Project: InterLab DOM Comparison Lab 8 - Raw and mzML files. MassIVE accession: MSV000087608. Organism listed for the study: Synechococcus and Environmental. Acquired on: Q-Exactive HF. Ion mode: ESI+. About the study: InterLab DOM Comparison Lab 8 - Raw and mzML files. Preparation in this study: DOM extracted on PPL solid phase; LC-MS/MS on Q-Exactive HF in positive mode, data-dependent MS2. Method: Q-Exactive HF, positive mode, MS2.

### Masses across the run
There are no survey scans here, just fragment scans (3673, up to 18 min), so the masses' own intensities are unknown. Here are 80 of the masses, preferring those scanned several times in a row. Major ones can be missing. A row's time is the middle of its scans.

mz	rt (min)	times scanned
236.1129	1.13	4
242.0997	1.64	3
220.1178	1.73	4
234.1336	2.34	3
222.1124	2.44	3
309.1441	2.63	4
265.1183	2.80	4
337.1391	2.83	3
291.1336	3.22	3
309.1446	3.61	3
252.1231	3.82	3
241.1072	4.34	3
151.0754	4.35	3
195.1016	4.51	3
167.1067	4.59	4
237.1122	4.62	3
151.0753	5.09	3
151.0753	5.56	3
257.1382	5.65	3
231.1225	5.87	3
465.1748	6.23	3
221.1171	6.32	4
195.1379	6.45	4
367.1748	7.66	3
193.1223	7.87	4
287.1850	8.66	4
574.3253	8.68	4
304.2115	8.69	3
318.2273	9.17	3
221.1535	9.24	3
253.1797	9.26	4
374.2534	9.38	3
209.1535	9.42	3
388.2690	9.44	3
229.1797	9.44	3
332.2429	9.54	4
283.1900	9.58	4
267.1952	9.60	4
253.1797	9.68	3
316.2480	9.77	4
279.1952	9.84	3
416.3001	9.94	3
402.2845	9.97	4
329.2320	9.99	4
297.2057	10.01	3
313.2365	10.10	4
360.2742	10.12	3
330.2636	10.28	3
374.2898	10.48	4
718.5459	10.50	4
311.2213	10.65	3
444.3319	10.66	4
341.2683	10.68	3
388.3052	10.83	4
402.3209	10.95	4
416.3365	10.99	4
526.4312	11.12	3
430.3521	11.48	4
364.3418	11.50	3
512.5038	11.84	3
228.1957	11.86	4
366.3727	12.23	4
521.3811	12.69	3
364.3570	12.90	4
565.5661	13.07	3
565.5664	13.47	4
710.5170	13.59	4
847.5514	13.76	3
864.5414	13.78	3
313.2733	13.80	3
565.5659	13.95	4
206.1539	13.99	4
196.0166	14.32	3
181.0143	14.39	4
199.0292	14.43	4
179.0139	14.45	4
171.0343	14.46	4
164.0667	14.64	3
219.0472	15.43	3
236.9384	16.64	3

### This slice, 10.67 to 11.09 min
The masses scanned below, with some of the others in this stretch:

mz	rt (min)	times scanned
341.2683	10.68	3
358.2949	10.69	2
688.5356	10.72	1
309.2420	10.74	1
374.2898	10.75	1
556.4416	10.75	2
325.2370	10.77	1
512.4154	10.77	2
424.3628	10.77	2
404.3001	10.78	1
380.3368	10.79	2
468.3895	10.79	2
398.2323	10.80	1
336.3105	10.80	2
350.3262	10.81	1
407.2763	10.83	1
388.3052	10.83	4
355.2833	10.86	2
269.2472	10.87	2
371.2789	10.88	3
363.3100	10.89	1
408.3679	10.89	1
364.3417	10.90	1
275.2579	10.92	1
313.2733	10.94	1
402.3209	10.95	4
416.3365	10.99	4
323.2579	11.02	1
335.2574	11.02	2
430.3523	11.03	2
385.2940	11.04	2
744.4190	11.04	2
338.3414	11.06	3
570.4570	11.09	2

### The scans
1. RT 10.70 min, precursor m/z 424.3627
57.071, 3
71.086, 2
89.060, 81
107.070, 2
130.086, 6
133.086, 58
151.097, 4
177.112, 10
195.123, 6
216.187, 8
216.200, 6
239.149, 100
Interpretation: Likely Laureth-5, CCCCCCCCCCCCOCCOCCOCCOCCOCCO or a close isomer (C22H46O6, [M+NH4]+).
Fragment ions:
239.149: C10H23O6+ (loss of C12H27N)
195.123: C8H19O5+
151.097: C6H15O4+
Structure candidates for C22H46O6 [M+NH4]+, most likely first:
0.48 Laureth-5, CCCCCCCCCCCCOCCOCCOCCOCCOCCO
0.17 CCCCCCCCCCC(C)OCCOCCOCCOCCOCCO
0.09 CCCCCCCCCC(CC)OCCOCCOCCOCCOCCO
0.04 CCCCCCCC(CCCC)OCCOCCOCCOCCOCCO
0.22 other

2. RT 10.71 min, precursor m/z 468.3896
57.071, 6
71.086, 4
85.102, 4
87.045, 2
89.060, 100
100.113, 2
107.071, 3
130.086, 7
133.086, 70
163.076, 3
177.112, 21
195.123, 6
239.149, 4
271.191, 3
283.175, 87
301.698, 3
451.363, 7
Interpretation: Likely formula C24H50O7 ([M+NH4]+, ion C24H54NO7+). Likely class: Organooxygen compounds.
Fragment ions:
451.363: C24H51O7+ (loss of NH3)
283.175: C12H27O7+ (loss of C12H27N)
195.123: C8H19O5+
85.102: C6H13+
71.086: C5H11+
57.071: C4H9+
Structure candidates for C24H50O7 [M+NH4]+, most likely first:
0.38 Hexaethylene glycol monododecyl ether, CCCCCCCCCCCCOCCOCCOCCOCCOCCOCCO
0.05 CCCCCCCCCCC(C)OCCOCCOCCOCCOCCOCCO (in silico)
0.57 other

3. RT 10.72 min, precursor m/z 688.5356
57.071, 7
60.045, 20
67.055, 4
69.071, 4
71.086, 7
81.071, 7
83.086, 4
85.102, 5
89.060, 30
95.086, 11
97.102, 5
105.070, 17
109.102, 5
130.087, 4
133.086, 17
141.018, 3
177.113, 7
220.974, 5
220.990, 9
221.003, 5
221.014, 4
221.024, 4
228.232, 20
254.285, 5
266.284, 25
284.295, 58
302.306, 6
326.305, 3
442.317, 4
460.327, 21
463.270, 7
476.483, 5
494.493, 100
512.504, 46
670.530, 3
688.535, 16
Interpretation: Tentatively alpha-glucuronyl ceramide, CCCCCCCCCCCCCCCC(O)C(COC1OC(C(=O)O)C(O)C(O)C1O)NC(=O)CCCCCCCCCCCCC or a related isomer (C38H73NO9, [M+H]+).
Fragment ions:
688.535: precursor
512.504: C32H66NO3+ (loss of C6H8O6)
494.493: C32H64NO2+ (loss of C6H10O7)
476.483: C32H62NO+
460.327: C24H46NO7+
302.306: C18H40NO2+
284.295: C18H38NO+
266.284: C18H36N+
254.285: C17H36N+
228.232: C14H30NO+
109.102: C8H13+
105.070: C8H9+
97.102: C7H13+
95.086: C7H11+
85.102: C6H13+
83.086: C6H11+
81.071: C6H9+
71.086: C5H11+
69.071: C5H9+
67.055: C5H7+
60.045: C2H6NO+
57.071: C4H9+
Structure candidates for C38H73NO9 [M+H]+, most likely first:
0.42 alpha-glucuronyl ceramide, CCCCCCCCCCCCCCCC(O)C(COC1OC(C(=O)O)C(O)C(O)C1O)NC(=O)CCCCCCCCCCCCC
0.58 other

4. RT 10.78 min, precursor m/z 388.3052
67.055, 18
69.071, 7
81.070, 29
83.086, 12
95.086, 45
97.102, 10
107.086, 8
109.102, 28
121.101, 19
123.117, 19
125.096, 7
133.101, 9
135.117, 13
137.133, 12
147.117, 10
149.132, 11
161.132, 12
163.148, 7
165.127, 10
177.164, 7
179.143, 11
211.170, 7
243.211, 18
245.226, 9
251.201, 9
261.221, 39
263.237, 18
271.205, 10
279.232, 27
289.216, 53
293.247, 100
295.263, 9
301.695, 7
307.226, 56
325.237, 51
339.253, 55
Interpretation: Likely formula C21H38O5 ([M+NH4]+, ion C21H42NO5+).
Fragment ions:
339.253: C20H35O4+
325.237: C19H33O4+
307.226: C19H31O3+
289.216: C19H29O2+
279.232: C18H31O2+
263.237: C18H31O+
261.221: C18H29O+
245.226: C18H29+
243.211: C18H27+
211.170: C13H23O2+ (loss of C8H19NO3)
179.143: C12H19O+
177.164: C13H21+
165.127: C11H17O+
163.148: C12H19+
161.132: C12H17+
149.132: C11H17+
147.117: C11H15+
137.133: C10H17+
135.117: C10H15+
133.101: C10H13+
125.096: C8H13O+
123.117: C9H15+
121.101: C9H13+
109.102: C8H13+
107.086: C8H11+
97.102: C7H13+
95.086: C7H11+
83.086: C6H11+
81.070: C6H9+
69.071: C5H9+
67.055: C5H7+

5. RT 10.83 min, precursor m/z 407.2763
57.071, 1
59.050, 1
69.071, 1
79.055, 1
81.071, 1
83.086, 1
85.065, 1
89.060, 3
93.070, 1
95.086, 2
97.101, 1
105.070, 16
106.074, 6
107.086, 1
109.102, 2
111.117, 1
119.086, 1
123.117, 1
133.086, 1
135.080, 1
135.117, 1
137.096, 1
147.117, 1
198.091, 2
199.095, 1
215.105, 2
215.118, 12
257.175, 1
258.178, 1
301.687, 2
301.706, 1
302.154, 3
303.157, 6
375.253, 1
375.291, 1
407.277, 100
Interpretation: Ion formula C22H40NaO5+; adduct and structure open. This ion alone may not settle the call.

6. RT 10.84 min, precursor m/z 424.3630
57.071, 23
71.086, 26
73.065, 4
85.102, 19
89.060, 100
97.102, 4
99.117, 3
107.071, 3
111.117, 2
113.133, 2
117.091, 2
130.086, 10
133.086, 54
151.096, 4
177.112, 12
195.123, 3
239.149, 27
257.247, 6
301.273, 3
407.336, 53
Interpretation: Likely Laureth-5, CCCCCCCCCCCCOCCOCCOCCOCCOCCO or a close isomer (C22H46O6, [M+NH4]+).
Fragment ions:
407.336: C22H47O6+ (loss of NH3)
239.149: C10H23O6+ (loss of C12H27N)
85.102: C6H13+
73.065: C4H9O+
71.086: C5H11+
57.071: C4H9+

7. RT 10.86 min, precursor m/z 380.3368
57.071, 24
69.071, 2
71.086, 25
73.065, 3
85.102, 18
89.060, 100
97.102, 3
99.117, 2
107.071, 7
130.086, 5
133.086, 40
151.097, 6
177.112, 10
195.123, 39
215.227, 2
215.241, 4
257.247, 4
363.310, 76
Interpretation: Likely 3,6,9,12-Tetraoxatetracosan-1-ol, CCCCCCCCCCCCOCCOCCOCCOCCO or a close isomer (C20H42O5, [M+NH4]+).
Fragment ions:
363.310: C20H43O5+ (loss of NH3)
195.123: C8H19O5+ (loss of C12H27N)
151.097: C6H15O4+
107.071: C4H11O3+
85.102: C6H13+
71.086: C5H11+
57.071: C4H9+

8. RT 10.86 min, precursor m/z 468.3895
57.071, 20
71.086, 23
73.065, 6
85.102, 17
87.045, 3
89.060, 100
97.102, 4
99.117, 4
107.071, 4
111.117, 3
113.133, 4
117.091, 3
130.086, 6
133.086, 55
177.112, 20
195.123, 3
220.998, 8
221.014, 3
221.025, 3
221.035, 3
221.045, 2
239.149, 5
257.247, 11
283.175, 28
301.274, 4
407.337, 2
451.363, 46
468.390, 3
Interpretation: Tentatively Hexaethylene glycol monododecyl ether, CCCCCCCCCCCCOCCOCCOCCOCCOCCOCCO or a related isomer (C24H50O7, [M+NH4]+).
Fragment ions:
468.390: precursor
451.363: C24H51O7+ (loss of NH3)
283.175: C12H27O7+ (loss of C12H27N)
257.247: C16H33O2+
239.149: C10H23O6+
99.117: C7H15+
97.102: C7H13+
85.102: C6H13+
73.065: C4H9O+
71.086: C5H11+
57.071: C4H9+

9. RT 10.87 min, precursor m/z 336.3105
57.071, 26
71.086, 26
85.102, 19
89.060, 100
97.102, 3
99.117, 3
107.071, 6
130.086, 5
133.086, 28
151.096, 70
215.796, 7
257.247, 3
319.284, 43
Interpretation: Likely Triethylene Glycol Monododecyl Ether, CCCCCCCCCCCCOCCOCCOCCO or a close isomer (C18H38O4, [M+NH4]+). Likely class: Organooxygen compounds.
Fragment ions:
319.284: C18H39O4+ (loss of NH3)
151.096: C6H15O4+ (loss of C12H27N)
107.071: C4H11O3+
85.102: C6H13+
71.086: C5H11+
57.071: C4H9+

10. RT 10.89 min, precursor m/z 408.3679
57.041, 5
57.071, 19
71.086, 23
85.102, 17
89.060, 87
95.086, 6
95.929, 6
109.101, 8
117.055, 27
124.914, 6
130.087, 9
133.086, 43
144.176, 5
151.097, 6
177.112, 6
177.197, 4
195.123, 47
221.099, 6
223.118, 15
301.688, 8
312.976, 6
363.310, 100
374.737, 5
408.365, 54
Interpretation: Tentatively 2-[2-[2-(2-tetradecoxyethoxy)ethoxy]ethoxy]ethanol, CCCCCCCCCCCCCCOCCOCCOCCOCCO or a related isomer (C22H46O5, [M+NH4]+).
Fragment ions:
408.365: precursor
363.310: C20H43O5+ (loss of C2H7N)
195.123: C8H19O5+
151.097: C6H15O4+
117.055: C5H9O3+
109.101: C8H13+
95.086: C7H11+
85.102: C6H13+
71.086: C5H11+
57.071: C4H9+

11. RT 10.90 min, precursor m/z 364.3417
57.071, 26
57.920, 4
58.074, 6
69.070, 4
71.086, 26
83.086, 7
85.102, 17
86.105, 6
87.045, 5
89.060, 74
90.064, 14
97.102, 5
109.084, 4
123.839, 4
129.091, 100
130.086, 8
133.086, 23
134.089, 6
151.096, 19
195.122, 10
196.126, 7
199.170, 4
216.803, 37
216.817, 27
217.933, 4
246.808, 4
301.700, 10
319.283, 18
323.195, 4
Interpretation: Likely formula C20H42O4 ([M+NH4]+, ion C20H46NO4+). Likely class: Organooxygen compounds.
Fragment ions:
151.096: C6H15O4+
129.091: C7H13O2+
97.102: C7H13+
87.045: C4H7O2+
85.102: C6H13+
83.086: C6H11+
71.086: C5H11+
69.070: C5H9+
57.071: C4H9+
Structure candidates for C20H42O4 [M+NH4]+, most likely first:
0.45 2-[2-(2-tetradecoxyethoxy)ethoxy]ethanol, CCCCCCCCCCCCCCOCCOCCOCCO
0.55 other

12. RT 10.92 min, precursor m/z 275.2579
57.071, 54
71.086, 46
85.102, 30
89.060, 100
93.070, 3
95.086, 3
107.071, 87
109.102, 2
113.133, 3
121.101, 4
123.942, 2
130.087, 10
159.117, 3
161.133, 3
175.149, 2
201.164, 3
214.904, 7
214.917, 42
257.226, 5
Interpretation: Likely 2-(2-dodecoxyethoxy)ethanol, CCCCCCCCCCCCOCCOCCO or a close isomer (C16H34O3, [M+H]+).
Fragment ions:
107.071: C4H11O3+ (loss of C12H24)
85.102: C6H13+ (loss of C10H22O3)
71.086: C5H11+
57.071: C4H9+

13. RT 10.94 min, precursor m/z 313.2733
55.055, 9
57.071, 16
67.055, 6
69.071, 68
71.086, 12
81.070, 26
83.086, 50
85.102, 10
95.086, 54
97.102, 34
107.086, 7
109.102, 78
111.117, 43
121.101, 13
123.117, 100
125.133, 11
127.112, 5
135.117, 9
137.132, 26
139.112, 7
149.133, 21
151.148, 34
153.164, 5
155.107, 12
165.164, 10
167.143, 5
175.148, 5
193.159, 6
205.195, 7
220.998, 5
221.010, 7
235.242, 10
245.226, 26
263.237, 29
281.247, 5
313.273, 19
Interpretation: Likely formula C19H36O3 ([M+H]+, ion C19H37O3+).
Fragment ions:
313.273: precursor
281.247: C18H33O2+ (loss of CH4O)
263.237: C18H31O+
245.226: C18H29+
235.242: C17H31+ (loss of C2H6O3)
167.143: C11H19O+ (loss of C8H18O2)
165.164: C12H21+ (loss of C7H16O3)
155.107: C9H15O2+ (loss of C10H22O)
153.164: C11H21+ (loss of C8H16O3)
151.148: C11H19+ (loss of C8H18O3)
149.133: C11H17+
139.112: C9H15O+ (loss of C10H22O2)
137.132: C10H17+ (loss of C9H20O3)
135.117: C10H15+
127.112: C8H15O+ (loss of C11H22O2)
125.133: C9H17+ (loss of C10H20O3)
123.117: C9H15+ (loss of C10H22O3)
121.101: C9H13+
111.117: C8H15+
109.102: C8H13+
107.086: C8H11+
97.102: C7H13+
95.086: C7H11+
85.102: C6H13+
83.086: C6H11+
81.070: C6H9+
71.086: C5H11+
69.071: C5H9+
67.055: C5H7+
57.071: C4H9+
55.055: C4H7+

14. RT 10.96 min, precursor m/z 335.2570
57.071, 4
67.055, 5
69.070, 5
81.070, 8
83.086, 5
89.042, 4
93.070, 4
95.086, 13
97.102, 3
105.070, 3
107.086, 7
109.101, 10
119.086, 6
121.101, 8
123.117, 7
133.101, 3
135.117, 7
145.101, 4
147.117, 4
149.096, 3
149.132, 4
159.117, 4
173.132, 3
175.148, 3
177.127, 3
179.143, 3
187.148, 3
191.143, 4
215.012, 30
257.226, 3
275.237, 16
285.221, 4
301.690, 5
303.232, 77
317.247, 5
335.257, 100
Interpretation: Precursor loses CH4O to 303.232, C2H4O2 to 275.237. Low-mass fragments fit 159.117 C12H15+, 147.117 C11H15+, 135.117 C10H15+, 123.117 C9H15+, 121.101 C9H13+, 119.086 C9H11+, 109.101 C8H13+, 107.086 C8H11+, 95.086 C7H11+, 93.070 C7H9+, 83.086 C6H11+, 81.070 C6H9+, 69.070 C5H9+.

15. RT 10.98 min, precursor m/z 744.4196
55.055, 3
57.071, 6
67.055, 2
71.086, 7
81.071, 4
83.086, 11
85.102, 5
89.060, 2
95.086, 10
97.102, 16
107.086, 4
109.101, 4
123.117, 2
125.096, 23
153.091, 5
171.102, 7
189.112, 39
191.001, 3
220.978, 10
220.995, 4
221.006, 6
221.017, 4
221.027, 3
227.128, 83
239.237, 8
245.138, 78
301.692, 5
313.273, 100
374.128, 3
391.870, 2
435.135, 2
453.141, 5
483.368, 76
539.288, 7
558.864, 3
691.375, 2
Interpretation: Tentatively the lipid SQDG 25:1;O2 (C34H62O14S, [M+NH4]+).
Fragment ions:
539.288: C25H47O10S+
313.273: C19H37O3+
245.138: C12H21O5+
239.237: C16H31O+
227.128: C12H19O4+
189.112: C9H17O4+
171.102: C9H15O3+
153.091: C9H13O2+
125.096: C8H13O+
97.102: C7H13+
95.086: C7H11+
85.102: C6H13+
83.086: C6H11+
81.071: C6H9+
71.086: C5H11+
57.071: C4H9+

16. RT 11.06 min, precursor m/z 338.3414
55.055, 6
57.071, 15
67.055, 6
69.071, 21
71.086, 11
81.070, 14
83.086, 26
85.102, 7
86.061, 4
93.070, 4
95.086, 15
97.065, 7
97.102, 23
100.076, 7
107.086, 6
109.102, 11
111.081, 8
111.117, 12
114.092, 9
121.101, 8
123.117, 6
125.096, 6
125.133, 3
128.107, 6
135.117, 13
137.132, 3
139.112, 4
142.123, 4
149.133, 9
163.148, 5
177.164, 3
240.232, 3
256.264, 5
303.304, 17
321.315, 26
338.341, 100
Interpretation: Likely formula C22H43NO ([M+H]+, ion C22H44NO+).
Fragment ions:
338.341: precursor
321.315: C22H41O+ (loss of NH3)
303.304: C22H39+ (loss of H2O + NH3)
256.264: C16H34NO+ (loss of C6H10)
240.232: C15H30NO+ (loss of C7H14)
177.164: C13H21+
163.148: C12H19+
149.133: C11H17+
142.123: C8H16NO+ (loss of C14H28)
139.112: C9H15O+ (loss of C13H29N)
137.132: C10H17+
135.117: C10H15+
128.107: C7H14NO+
125.133: C9H17+
125.096: C8H13O+
123.117: C9H15+
121.101: C9H13+
114.092: C6H12NO+
111.117: C8H15+
111.081: C7H11O+
109.102: C8H13+
107.086: C8H11+
100.076: C5H10NO+
97.102: C7H13+
97.065: C6H9O+
95.086: C7H11+
93.070: C7H9+
86.061: C4H8NO+
85.102: C6H13+
83.086: C6H11+
81.070: C6H9+
71.086: C5H11+
69.071: C5H9+
67.055: C5H7+
57.071: C4H9+
55.055: C4H7+

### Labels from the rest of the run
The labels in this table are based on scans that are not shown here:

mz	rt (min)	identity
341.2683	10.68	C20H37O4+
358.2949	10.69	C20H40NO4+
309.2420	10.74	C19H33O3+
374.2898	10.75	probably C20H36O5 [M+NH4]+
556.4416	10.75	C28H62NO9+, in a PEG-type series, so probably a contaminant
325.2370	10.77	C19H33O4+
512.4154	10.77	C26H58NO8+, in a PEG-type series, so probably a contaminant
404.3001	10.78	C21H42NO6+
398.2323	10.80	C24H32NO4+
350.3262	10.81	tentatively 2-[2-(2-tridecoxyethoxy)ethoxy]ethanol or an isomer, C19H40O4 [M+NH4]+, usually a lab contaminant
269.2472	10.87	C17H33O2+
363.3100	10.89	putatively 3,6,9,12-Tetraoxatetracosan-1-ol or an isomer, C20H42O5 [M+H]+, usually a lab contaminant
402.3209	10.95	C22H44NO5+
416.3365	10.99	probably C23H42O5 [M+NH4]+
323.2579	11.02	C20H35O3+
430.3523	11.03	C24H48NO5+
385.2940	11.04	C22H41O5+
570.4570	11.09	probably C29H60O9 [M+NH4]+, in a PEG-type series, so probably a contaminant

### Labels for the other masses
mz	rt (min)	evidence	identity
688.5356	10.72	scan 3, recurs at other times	tentatively alpha-glucuronyl ceramide or an isomer, C38H73NO9 [M+H]+ (perhaps background, or a peak's tail)
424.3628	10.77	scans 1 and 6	likely Laureth-5 or an isomer, C22H46O6 [M+NH4]+, usually a lab contaminant
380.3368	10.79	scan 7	likely 3,6,9,12-Tetraoxatetracosan-1-ol or an isomer, C20H42O5 [M+NH4]+, usually a lab contaminant
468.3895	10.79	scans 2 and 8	tentatively Hexaethylene glycol monododecyl ether or an isomer, C24H50O7 [M+NH4]+, usually a lab contaminant
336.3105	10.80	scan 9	likely Triethylene Glycol Monododecyl Ether or an isomer, C18H38O4 [M+NH4]+, usually a lab contaminant
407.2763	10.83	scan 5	probably C22H40NaO5+
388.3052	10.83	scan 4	probably C21H38O5 [M+NH4]+
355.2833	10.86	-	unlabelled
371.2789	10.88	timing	probably [M+H]+ of the molecule that gives 388.3052 (C21H38O5)
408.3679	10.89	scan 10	tentatively 2-[2-[2-(2-tetradecoxyethoxy)ethoxy]ethoxy]ethanol or an isomer, C22H46O5 [M+NH4]+, usually a lab contaminant
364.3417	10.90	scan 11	probably C20H42O4 [M+NH4]+, in a PEG-type series, so probably a contaminant
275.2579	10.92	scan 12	likely 2-(2-dodecoxyethoxy)ethanol or an isomer, C16H34O3 [M+H]+, usually a lab contaminant
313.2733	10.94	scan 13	probably C19H36O3 [M+H]+
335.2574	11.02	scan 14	unlabelled
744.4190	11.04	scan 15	tentatively SQDG 25:1;O2, C34H62O14S [M+NH4]+
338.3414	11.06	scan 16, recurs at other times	probably C22H43NO [M+H]+ (perhaps background, or a peak's tail)

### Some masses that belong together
- At 10.83 min, 2 masses probably come from one molecule, C21H38O5: 388.3052 [M+NH4]+ and 371.2789 [M+H]+.